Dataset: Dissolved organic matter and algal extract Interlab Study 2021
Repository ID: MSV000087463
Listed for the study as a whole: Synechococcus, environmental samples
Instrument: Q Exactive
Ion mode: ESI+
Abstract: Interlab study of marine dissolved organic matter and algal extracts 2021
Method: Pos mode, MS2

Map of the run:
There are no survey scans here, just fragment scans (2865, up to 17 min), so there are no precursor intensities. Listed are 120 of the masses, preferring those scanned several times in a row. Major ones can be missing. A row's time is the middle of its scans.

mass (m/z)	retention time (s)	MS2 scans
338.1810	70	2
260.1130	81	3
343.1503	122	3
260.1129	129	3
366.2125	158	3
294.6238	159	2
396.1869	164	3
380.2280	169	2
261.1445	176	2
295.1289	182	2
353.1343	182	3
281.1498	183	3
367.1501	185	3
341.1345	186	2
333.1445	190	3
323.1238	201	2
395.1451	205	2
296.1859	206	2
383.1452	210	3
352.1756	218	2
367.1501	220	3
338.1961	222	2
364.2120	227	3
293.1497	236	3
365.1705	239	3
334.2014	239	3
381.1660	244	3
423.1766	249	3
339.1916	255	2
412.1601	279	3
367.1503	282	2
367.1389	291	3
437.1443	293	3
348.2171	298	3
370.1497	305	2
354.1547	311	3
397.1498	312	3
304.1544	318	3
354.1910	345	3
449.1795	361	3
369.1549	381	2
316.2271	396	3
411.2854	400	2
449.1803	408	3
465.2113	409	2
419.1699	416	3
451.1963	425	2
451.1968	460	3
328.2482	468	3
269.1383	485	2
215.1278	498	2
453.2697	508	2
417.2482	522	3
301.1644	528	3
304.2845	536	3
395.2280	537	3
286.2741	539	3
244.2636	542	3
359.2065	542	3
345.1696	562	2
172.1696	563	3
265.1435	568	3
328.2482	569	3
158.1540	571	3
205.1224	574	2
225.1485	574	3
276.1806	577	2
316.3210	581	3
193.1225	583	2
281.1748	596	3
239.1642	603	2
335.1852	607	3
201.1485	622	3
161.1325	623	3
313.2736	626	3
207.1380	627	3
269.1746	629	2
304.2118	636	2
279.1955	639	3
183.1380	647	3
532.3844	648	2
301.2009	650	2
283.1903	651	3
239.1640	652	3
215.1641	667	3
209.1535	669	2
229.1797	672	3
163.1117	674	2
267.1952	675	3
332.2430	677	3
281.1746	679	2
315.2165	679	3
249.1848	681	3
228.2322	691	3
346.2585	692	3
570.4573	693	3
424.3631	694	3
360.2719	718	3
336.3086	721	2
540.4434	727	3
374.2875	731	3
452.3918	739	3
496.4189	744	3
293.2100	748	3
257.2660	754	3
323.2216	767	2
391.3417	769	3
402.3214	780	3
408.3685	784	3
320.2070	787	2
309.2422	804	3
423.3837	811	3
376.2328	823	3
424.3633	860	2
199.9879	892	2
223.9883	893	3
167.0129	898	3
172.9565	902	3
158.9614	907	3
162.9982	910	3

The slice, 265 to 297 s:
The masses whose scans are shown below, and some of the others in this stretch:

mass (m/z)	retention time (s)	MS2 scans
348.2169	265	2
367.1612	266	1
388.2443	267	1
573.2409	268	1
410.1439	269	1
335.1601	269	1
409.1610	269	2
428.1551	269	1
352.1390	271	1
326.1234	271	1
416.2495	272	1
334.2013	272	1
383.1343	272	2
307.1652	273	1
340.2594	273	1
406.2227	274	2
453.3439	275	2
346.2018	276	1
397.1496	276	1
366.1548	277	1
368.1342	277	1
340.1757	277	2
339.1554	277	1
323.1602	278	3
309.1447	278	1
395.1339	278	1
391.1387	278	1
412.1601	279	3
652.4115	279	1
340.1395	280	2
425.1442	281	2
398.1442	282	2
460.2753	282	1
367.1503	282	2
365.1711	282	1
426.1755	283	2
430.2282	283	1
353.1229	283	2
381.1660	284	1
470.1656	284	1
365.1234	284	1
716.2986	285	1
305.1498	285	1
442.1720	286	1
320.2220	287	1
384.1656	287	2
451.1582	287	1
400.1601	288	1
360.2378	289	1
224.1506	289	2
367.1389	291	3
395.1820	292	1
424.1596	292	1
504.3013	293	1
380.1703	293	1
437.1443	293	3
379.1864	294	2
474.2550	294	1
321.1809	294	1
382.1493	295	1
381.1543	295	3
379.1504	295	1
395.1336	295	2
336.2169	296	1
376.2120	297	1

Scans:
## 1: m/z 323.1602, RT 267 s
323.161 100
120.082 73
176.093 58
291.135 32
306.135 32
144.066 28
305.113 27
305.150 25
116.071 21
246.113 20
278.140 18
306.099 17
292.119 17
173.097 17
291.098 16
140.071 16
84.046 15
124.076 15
[M+H]+ of C16H22N2O5; a weak lead is COC(=O)CCC(NC(=O)C(N)Cc1ccccc1)C(=O)OC or something close to it. Estimated probability 0.51. Class: Carboxylic acids and derivatives.
Candidates for C16H22N2O5 [M+H]+, with the chance of each:
  COC(=O)CCC(NC(=O)C(N)Cc1ccccc1)C(=O)OC: 0.18
  not listed: 0.82
Peak assignments:
  323.161 C16H23N2O5+ precursor
  306.135 C16H20NO5+ loss of NH3
  292.119 C15H18NO5+ loss of CH5N
  291.135 C15H19N2O4+ loss of CH4O
  278.140 C15H20NO4+ loss of CH3NO
  246.113 C14H16NO3+ loss of C2H7NO2
  176.093 C7H14NO4+
  173.097 C12H13O+
  144.066 C6H10NO3+
  140.071 C7H10NO2+
  124.076 C7H10NO+
  120.082 C8H10N+
  116.071 C5H10NO2+
  84.046 C4H6NO+

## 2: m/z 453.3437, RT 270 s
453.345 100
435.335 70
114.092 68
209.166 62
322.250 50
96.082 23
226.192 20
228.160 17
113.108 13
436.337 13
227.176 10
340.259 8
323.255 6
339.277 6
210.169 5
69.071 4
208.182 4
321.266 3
Composition C24H45N4O4+; not identified further. Estimated probability 0.99. Class: Lactams.
Peak assignments:
  453.345 C24H45N4O4+ precursor
  435.335 C24H43N4O3+ loss of H2O
  228.160 C12H22NO3+
  227.176 C12H23N2O2+
  226.192 C12H24N3O+
  209.166 C12H21N2O+
  208.182 C12H22N3+
  114.092 C6H12NO+
  113.108 C6H13N2+
  96.082 C6H10N+
  69.071 C5H9+

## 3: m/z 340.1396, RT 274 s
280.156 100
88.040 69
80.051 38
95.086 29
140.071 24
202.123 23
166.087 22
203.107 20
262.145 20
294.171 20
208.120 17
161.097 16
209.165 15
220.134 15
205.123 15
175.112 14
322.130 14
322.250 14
Composition C16H22NO7+; not identified further. Estimated probability 0.99.
Peak assignments:
  322.130 C16H20NO6+ loss of H2O
  262.145 C15H20NO3+ loss of CH2O4
  220.134 C13H18NO2+
  208.120 C8H18NO5+
  205.123 C13H17O2+
  203.107 C13H15O2+
  202.123 C13H16NO+
  175.112 C12H15O+
  166.087 C9H12NO2+
  161.097 C11H13O+
  140.071 C7H10NO2+
  95.086 C7H11+
  88.040 C3H6NO2+
  80.051 C5H6N+

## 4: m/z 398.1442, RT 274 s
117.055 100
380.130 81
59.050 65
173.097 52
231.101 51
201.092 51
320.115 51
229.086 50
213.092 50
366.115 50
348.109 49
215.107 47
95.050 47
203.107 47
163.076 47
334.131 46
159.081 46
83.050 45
Composition C18H24NO9+; not identified further. Estimated probability 0.98.
Peak assignments:
  348.109 C17H18NO7+
  334.131 C17H20NO6+ loss of CH2O2 + H2O
  320.115 C16H18NO6+ loss of C2H6O3
  213.092 C14H13O2+
  201.092 C13H13O2+
  173.097 C12H13O+
  163.076 C10H11O2+
  159.081 C11H11O+
  117.055 C5H9O3+
  95.050 C6H7O+
  83.050 C5H7O+
  59.050 C3H7O+

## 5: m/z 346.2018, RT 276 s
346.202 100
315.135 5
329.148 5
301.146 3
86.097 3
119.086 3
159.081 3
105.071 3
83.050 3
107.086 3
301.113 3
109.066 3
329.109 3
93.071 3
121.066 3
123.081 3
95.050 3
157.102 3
Tentative composition C20H28NO4+. A better scan would help confirm this. Estimated probability 0.64.
Peak assignments:
  346.202 C20H28NO4+ precursor
  301.146 C18H21O4+ loss of C2H7N
  159.081 C11H11O+
  157.102 C12H13+
  121.066 C8H9O+
  119.086 C9H11+
  109.066 C7H9O+
  107.086 C8H11+
  105.071 C8H9+
  95.050 C6H7O+
  93.071 C7H9+
  86.097 C5H12N+
  83.050 C5H7O+

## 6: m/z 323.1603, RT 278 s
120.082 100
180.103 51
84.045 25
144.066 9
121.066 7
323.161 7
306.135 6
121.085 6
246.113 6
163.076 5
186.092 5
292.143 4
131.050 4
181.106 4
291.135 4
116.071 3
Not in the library, but it fragments like 3-hydroxypentanoyl phenylalanine (CCC(O)CC(=O)NC(Cc1ccccc1)C(=O)O) offset by +57.0215 = +C2H3NO. Ion C16H23N2O5+, neutral C16H22N2O5. The link is tentative.
Peak assignments:
  323.161 C16H23N2O5+ precursor
  291.135 C15H19N2O4+ loss of CH4O
  180.103 C10H14NO2+
  163.076 C10H11O2+
  144.066 C6H10NO3+
  131.050 C9H7O+
  121.066 C8H9O+
  120.082 C8H10N+
  116.071 C5H10NO2+

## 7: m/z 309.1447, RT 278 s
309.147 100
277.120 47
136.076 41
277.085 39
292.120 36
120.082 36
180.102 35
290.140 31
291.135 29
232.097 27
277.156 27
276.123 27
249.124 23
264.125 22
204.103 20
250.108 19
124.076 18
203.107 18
Likely formula C15H20N2O5 ([M+H]+, ion C15H21N2O5+). Estimated probability 0.97.
Candidates for C15H20N2O5 [M+H]+, with the chance of each:
  COC(=O)C(Cc1ccccc1)NC(=O)C(N)CCC(=O)O: 0.06
  COC(=O)CC(N)C(=O)NC(Cc1ccccc1)C(=O)OC: 0.05
  COC(=O)C(Cc1ccccc1)NC(=O)CCC(N)C(=O)O (in silico): 0.03
  not listed: 0.86
Peak assignments:
  309.147 C15H21N2O5+ precursor
  292.120 C15H18NO5+ loss of NH3
  277.120 C14H17N2O4+ loss of CH4O
  264.125 C14H18NO4+ loss of CH3NO
  250.108 C13H16NO4+ loss of C2H5NO
  249.124 C13H17N2O3+ loss of C2H4O2
  232.097 C13H14NO3+ loss of C2H7NO2
  204.103 C12H14NO2+
  203.107 C13H15O2+
  180.102 C10H14NO2+
  136.076 C8H10NO+
  124.076 C7H10NO+
  120.082 C8H10N+

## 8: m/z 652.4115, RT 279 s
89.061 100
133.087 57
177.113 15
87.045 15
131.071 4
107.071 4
Tentative: HO-PEG14-OH (C28H58O15, [M+NH4]+), OCCOCCOCCOCCOCCOCCOCCOCCOCCOCCOCCOCCOCCOCCO, or a close isomer.
Peak assignments:
  177.113 C8H17O4+
  131.071 C6H11O3+
  89.061 C4H9O2+
  87.045 C4H7O2+

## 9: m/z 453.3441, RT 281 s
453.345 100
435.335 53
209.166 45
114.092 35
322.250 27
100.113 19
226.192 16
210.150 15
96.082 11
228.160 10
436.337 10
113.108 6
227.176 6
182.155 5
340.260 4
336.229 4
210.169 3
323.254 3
Composition C24H45N4O4+; not identified further. Estimated probability 0.99.
Peak assignments:
  453.345 C24H45N4O4+ precursor
  435.335 C24H43N4O3+ loss of H2O
  228.160 C12H22NO3+
  227.176 C12H23N2O2+
  226.192 C12H24N3O+
  210.150 C12H20NO2+
  209.166 C12H21N2O+
  182.155 C11H20NO+
  114.092 C6H12NO+
  113.108 C6H13N2+
  100.113 C6H14N+
  96.082 C6H10N+

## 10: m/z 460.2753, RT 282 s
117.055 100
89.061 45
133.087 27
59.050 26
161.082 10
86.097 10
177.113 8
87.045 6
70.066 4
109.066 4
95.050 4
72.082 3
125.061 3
Likely formula C19H38O11 ([M+NH4]+, ion C19H42NO11+). Estimated probability 0.97.
Candidates for C19H38O11 [M+NH4]+, with the chance of each:
  COC(=O)COCCOCCOCCOCCOCCOCCOCCOCCO: 0.07
  O=C(O)CCOCCOCCOCCOCCOCCOCCOCCOCCO: 0.05
  not listed: 0.88
Peak assignments:
  177.113 C8H17O4+
  161.082 C7H13O4+
  117.055 C5H9O3+
  89.061 C4H9O2+
  87.045 C4H7O2+
  59.050 C3H7O+

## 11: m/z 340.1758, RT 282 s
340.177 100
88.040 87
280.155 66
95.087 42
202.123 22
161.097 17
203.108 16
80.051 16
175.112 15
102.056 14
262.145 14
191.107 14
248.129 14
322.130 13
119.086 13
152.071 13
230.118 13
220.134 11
Likely formula C17H25NO6 ([M+H]+, ion C17H26NO6+). Estimated probability 0.81.
Peak assignments:
  340.177 C17H26NO6+ precursor
  280.155 C15H22NO4+ loss of C2H4O2
  262.145 C15H20NO3+ loss of C2H6O3
  248.129 C14H18NO3+ loss of C3H8O3
  230.118 C14H16NO2+
  203.108 C13H15O2+
  202.123 C13H16NO+
  191.107 C12H15O2+
  175.112 C12H15O+
  161.097 C11H13O+
  152.071 C8H10NO2+
  119.086 C9H11+
  102.056 C4H8NO2+
  95.087 C7H11+
  88.040 C3H6NO2+
  80.051 C5H6N+

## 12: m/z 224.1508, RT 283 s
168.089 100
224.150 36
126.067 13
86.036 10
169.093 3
Likely formula C10H17N5O ([M+H]+, ion C10H18N5O+). Estimated probability 1.00. Class: Triazines.
Candidates for C10H17N5O [M+H]+, with the chance of each:
  CC(C)(C)Nc1nc(NC2CC2)nc(=O)[nH]1: 0.49
  C=CCOc1nc(N)nc(NC(C)(C)C)n1 (in silico): 0.04
  not listed: 0.47
Peak assignments:
  224.150 C10H18N5O+ precursor
  168.089 C6H10N5O+ loss of C4H8
  126.067 C5H8N3O+ loss of C5H10N2

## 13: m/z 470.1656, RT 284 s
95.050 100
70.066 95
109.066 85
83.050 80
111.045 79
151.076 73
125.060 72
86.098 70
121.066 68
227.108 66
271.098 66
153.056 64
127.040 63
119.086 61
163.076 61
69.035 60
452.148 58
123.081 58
Tentative composition C21H28NO11+. Estimated probability 0.77.
Peak assignments:
  271.098 C16H15O4+
  227.108 C15H15O2+
  163.076 C10H11O2+
  153.056 C8H9O3+
  151.076 C9H11O2+
  127.040 C6H7O3+
  125.060 C7H9O2+
  121.066 C8H9O+
  119.086 C9H11+
  111.045 C6H7O2+
  109.066 C7H9O+
  95.050 C6H7O+
  86.098 C5H12N+
  83.050 C5H7O+
  70.066 C4H8N+
  69.035 C4H5O+

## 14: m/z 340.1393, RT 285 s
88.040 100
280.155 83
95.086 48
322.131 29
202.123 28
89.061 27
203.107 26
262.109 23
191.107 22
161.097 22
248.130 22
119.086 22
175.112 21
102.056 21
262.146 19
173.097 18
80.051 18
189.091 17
Likely formula C16H21NO7 ([M+H]+, ion C16H22NO7+). Estimated probability 0.94.
Peak assignments:
  322.131 C16H20NO6+ loss of H2O
  262.146 C15H20NO3+ loss of CH2O4
  262.109 C14H16NO4+ loss of C2H6O3
  248.130 C14H18NO3+ loss of C2H4O4
  203.107 C13H15O2+
  202.123 C13H16NO+
  191.107 C12H15O2+
  189.091 C12H13O2+
  175.112 C12H15O+
  173.097 C12H13O+
  161.097 C11H13O+
  119.086 C9H11+
  102.056 C4H8NO2+
  95.086 C7H11+
  89.061 C4H9O2+
  88.040 C3H6NO2+
  80.051 C5H6N+

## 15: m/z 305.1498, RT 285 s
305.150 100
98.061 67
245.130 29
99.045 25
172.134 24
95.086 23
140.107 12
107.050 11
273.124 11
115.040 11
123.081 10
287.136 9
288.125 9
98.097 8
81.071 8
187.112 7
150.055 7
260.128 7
Composition C16H21N2O4+; not identified further. Estimated probability 0.98.
Peak assignments:
  305.150 C16H21N2O4+ precursor
  288.125 C16H18NO4+ loss of NH3
  245.130 C14H17N2O2+ loss of C2H4O2
  187.112 C13H15O+
  150.055 C8H8NO2+
  140.107 C8H14NO+
  115.040 C5H7O3+
  107.050 C7H7O+
  99.045 C5H7O2+
  98.097 C6H12N+
  98.061 C5H8NO+
  95.086 C7H11+
  81.071 C6H9+

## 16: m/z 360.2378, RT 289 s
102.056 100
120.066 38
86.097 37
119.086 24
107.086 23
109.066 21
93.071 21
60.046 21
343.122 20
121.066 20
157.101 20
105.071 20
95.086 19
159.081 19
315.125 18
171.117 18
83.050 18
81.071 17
Tentative composition C18H34NO6+. Estimated probability 0.77.
Peak assignments:
  171.117 C13H15+
  159.081 C11H11O+
  121.066 C8H9O+
  120.066 C4H10NO3+
  119.086 C9H11+
  109.066 C7H9O+
  107.086 C8H11+
  105.071 C8H9+
  102.056 C4H8NO2+
  95.086 C7H11+
  93.071 C7H9+
  86.097 C5H12N+
  83.050 C5H7O+
  81.071 C6H9+
  60.046 C2H6NO+

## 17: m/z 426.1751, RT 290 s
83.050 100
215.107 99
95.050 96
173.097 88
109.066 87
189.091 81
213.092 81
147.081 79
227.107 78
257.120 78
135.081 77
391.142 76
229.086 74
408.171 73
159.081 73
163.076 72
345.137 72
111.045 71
Composition C20H28NO9+; not identified further. Estimated probability 1.00.
Peak assignments:
  391.142 C20H23O8+ loss of H2O + NH3
  257.120 C16H17O3+
  227.107 C15H15O2+
  213.092 C14H13O2+
  189.091 C12H13O2+
  173.097 C12H13O+
  163.076 C10H11O2+
  159.081 C11H11O+
  147.081 C10H11O+
  111.045 C6H7O2+
  109.066 C7H9O+
  95.050 C6H7O+
  83.050 C5H7O+

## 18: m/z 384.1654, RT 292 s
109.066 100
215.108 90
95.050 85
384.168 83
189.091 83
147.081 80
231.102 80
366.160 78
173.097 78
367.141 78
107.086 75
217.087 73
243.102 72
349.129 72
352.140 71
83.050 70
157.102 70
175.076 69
Composition C18H26NO8+; not identified further. Estimated probability 0.99.
Peak assignments:
  384.168 C18H26NO8+ precursor
  367.141 C18H23O8+ loss of NH3
  352.140 C17H22NO7+ loss of CH4O
  243.102 C15H15O3+
  217.087 C13H13O3+
  215.108 C14H15O2+
  189.091 C12H13O2+
  175.076 C11H11O2+
  173.097 C12H13O+
  157.102 C12H13+
  147.081 C10H11O+
  109.066 C7H9O+
  107.086 C8H11+
  95.050 C6H7O+
  83.050 C5H7O+

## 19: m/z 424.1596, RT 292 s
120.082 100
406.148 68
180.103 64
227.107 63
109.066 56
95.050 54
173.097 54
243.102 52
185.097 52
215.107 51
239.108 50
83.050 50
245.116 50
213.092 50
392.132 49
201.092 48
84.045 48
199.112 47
Composition C20H26NO9+; not identified further. Estimated probability 0.98.
Peak assignments:
  239.108 C16H15O2+
  213.092 C14H13O2+
  201.092 C13H13O2+
  185.097 C13H13O+
  180.103 C10H14NO2+
  173.097 C12H13O+
  109.066 C7H9O+
  95.050 C6H7O+
  83.050 C5H7O+

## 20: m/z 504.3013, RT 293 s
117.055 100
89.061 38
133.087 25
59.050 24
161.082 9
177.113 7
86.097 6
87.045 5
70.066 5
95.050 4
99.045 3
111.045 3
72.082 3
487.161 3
[M+NH4]+ of C21H42O12, probably COC(=O)COCCOCCOCCOCCOCCOCCOCCOCCOCCO. Estimated probability 0.75. Class: Carboxylic acids and derivatives.
Candidates for C21H42O12 [M+NH4]+, with the chance of each:
  COC(=O)COCCOCCOCCOCCOCCOCCOCCOCCOCCO: 0.75
  not listed: 0.25
Peak assignments:
  177.113 C8H17O4+
  161.082 C7H13O4+
  117.055 C5H9O3+
  95.050 C6H7O+
  89.061 C4H9O2+
  87.045 C4H7O2+
  59.050 C3H7O+

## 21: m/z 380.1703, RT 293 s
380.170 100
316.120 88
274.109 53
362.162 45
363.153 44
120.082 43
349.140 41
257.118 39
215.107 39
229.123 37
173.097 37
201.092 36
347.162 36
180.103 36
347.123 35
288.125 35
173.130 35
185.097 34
Composition C19H26NO7+; not identified further. Estimated probability 0.97.
Candidates for C19H22O7 [M+NH4]+, with the chance of each:
  C=C(C)C(=O)OC1C=C(C=O)CCCC2(CO2)C(O)C2OC(=O)C(=C)C12: 0.19
  not listed: 0.81
Peak assignments:
  380.170 C19H26NO7+ precursor
  362.162 C19H24NO6+ loss of H2O
  316.120 C17H18NO5+
  288.125 C16H18NO4+ loss of C3H8O3
  274.109 C15H16NO4+
  257.118 C16H17O3+
  201.092 C13H13O2+
  185.097 C13H13O+
  180.103 C10H14NO2+
  173.097 C12H13O+
  120.082 C8H10N+

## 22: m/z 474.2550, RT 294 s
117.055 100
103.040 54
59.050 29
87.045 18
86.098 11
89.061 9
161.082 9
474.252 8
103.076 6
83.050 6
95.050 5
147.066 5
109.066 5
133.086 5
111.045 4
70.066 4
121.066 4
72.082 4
Tentatively COC(=O)COCCOCCOCCOCCOCCOCCOCCOCC(=O)O (C19H36O12, [M+NH4]+). Estimated probability 0.68.
Candidates for C19H36O12 [M+NH4]+, with the chance of each:
  COC(=O)COCCOCCOCCOCCOCCOCCOCCOCC(=O)O: 0.68
  not listed: 0.32
Peak assignments:
  161.082 C7H13O4+
  147.066 C6H11O4+
  117.055 C5H9O3+
  111.045 C6H7O2+
  109.066 C7H9O+
  103.076 C5H11O2+
  103.040 C4H7O3+
  95.050 C6H7O+
  89.061 C4H9O2+
  87.045 C4H7O2+
  83.050 C5H7O+
  59.050 C3H7O+

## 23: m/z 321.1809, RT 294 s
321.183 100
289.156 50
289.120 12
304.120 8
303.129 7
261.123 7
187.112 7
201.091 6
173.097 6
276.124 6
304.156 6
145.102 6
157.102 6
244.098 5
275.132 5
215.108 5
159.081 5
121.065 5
Ranked ion formulas (unconfirmed): C17H25N2O4+ 0.93. The first would be C17H24N2O4 as [M+H]+. If C17H25N2O4+: peaks explained: 304.156 C17H22NO4+, 289.156 C16H21N2O3+, 276.124 C15H18NO4+, 244.098 C14H14NO3+, 215.108 C14H15O2+, 173.097 C12H13O+, 159.081 C11H11O+, 157.102 C12H13+, 121.065 C8H9O+. Neutral losses: NH3 to 304.156, CH4O to 289.156, C2H7N to 276.124.

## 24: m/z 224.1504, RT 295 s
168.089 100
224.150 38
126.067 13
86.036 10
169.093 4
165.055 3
Likely formula C10H17N5O ([M+H]+, ion C10H18N5O+). Estimated probability 0.99. Class: Triazines.
Candidates for C10H17N5O [M+H]+, with the chance of each:
  CC(C)(C)Nc1nc(NC2CC2)nc(=O)[nH]1: 0.49
  C=CCOc1nc(N)nc(NC(C)(C)C)n1 (in silico): 0.04
  not listed: 0.47
Peak assignments:
  224.150 C10H18N5O+ precursor
  168.089 C6H10N5O+ loss of C4H8
  126.067 C5H8N3O+ loss of C5H10N2

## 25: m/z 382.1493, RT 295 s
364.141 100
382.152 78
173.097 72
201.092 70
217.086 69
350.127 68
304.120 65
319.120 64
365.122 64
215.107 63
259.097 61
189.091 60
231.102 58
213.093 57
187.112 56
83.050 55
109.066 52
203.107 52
Tentative composition C18H24NO8+. Estimated probability 0.81.
Peak assignments:
  382.152 C18H24NO8+ precursor
  364.141 C18H22NO7+ loss of H2O
  350.127 C17H20NO7+ loss of CH4O
  319.120 C17H19O6+ loss of CH5NO2
  304.120 C16H18NO5+ loss of C2H6O3
  215.107 C14H15O2+
  213.093 C14H13O2+
  203.107 C13H15O2+
  201.092 C13H13O2+
  187.112 C13H15O+
  173.097 C12H13O+
  109.066 C7H9O+
  83.050 C5H7O+

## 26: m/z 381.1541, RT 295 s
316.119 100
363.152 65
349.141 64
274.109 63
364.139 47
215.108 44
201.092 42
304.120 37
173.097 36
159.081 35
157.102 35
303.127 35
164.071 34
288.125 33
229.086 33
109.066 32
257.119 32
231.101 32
Likely formula C19H24O8 ([M+H]+, ion C19H25O8+).

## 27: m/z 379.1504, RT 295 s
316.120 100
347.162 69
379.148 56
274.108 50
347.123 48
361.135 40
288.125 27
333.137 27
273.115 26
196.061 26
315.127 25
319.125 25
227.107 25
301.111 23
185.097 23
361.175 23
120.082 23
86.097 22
Tentative composition C18H23N2O7+. This spectrum alone may not be enough to confirm it. Estimated probability 0.52.
Peak assignments:
  379.148 C18H23N2O7+ precursor
  316.120 C17H18NO5+ loss of CH5NO2
  288.125 C16H18NO4+ loss of C2H5NO3
  274.108 C15H16NO4+
  273.115 C16H17O4+
  196.061 C9H10NO4+
  185.097 C13H13O+
  120.082 C8H10N+
  86.097 C5H12N+

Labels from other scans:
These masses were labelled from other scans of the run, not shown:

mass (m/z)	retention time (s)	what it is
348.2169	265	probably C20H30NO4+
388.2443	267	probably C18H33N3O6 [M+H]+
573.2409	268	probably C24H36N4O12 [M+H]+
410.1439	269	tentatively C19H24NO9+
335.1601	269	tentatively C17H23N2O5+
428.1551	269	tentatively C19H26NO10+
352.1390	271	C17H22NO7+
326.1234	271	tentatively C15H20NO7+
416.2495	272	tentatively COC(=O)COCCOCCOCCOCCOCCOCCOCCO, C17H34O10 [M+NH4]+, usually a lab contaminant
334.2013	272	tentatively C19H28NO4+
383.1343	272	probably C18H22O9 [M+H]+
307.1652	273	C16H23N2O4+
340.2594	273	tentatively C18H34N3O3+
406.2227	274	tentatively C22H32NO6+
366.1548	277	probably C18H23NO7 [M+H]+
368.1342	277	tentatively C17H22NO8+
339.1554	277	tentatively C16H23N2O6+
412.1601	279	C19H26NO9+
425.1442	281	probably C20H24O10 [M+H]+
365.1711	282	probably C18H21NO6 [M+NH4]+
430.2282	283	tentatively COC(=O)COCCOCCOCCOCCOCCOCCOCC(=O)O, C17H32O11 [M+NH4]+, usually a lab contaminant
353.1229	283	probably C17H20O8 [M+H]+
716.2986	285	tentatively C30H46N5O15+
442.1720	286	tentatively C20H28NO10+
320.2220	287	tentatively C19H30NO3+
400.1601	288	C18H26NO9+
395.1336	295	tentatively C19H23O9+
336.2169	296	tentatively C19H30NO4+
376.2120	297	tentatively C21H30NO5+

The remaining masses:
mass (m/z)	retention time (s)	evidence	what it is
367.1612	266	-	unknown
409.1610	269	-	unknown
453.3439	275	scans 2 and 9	C24H45N4O4+
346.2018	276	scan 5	tentatively C20H28NO4+
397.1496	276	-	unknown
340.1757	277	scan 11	probably C17H25NO6 [M+H]+
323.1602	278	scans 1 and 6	tentatively COC(=O)CCC(NC(=O)C(N)Cc1ccccc1)C(=O)OC or an isomer, C16H22N2O5 [M+H]+
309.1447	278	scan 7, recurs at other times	probably C15H20N2O5 [M+H]+ (perhaps background, or a peak's tail)
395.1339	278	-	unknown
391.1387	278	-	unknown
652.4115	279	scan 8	tentatively HO-PEG14-OH or an isomer, C28H58O15 [M+NH4]+, usually a lab contaminant
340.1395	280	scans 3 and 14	probably C16H21NO7 [M+H]+
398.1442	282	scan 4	C18H24NO9+
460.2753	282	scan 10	probably C19H38O11 [M+NH4]+
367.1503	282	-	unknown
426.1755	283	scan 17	C20H28NO9+
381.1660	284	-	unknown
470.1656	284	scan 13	tentatively C21H28NO11+
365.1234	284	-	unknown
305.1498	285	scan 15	C16H21N2O4+
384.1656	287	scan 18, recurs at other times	C18H26NO8+ (perhaps background, or a peak's tail)
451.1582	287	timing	probably [M+K]+ of the molecule that gives 430.2282 (tentatively COC(=O)COCCOCCOCCOCCOCCOCCOCC(=O)O), usually a lab contaminant
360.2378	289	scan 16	tentatively C18H34NO6+
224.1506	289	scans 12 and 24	probably C10H17N5O [M+H]+
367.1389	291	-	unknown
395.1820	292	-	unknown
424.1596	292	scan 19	C20H26NO9+
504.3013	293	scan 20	likely COC(=O)COCCOCCOCCOCCOCCOCCOCCOCCOCCO, C21H42O12 [M+NH4]+, usually a lab contaminant
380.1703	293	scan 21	C19H26NO7+
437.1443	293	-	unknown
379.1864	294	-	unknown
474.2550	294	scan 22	tentatively COC(=O)COCCOCCOCCOCCOCCOCCOCCOCC(=O)O, C19H36O12 [M+NH4]+, usually a lab contaminant
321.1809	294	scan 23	unknown
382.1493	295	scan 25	tentatively C18H24NO8+
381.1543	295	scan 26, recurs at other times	probably C19H24O8 [M+H]+ (perhaps background, or a peak's tail)
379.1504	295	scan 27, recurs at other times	tentatively C18H23N2O7+ (perhaps background, or a peak's tail)

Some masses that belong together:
- At 283 s, 2 masses probably come from one molecule, tentatively COC(=O)COCCOCCOCCOCCOCCOCCOCC(=O)O (C17H32O11), usually a lab contaminant: 430.2282 [M+NH4]+ and 451.1582 [M+K]+.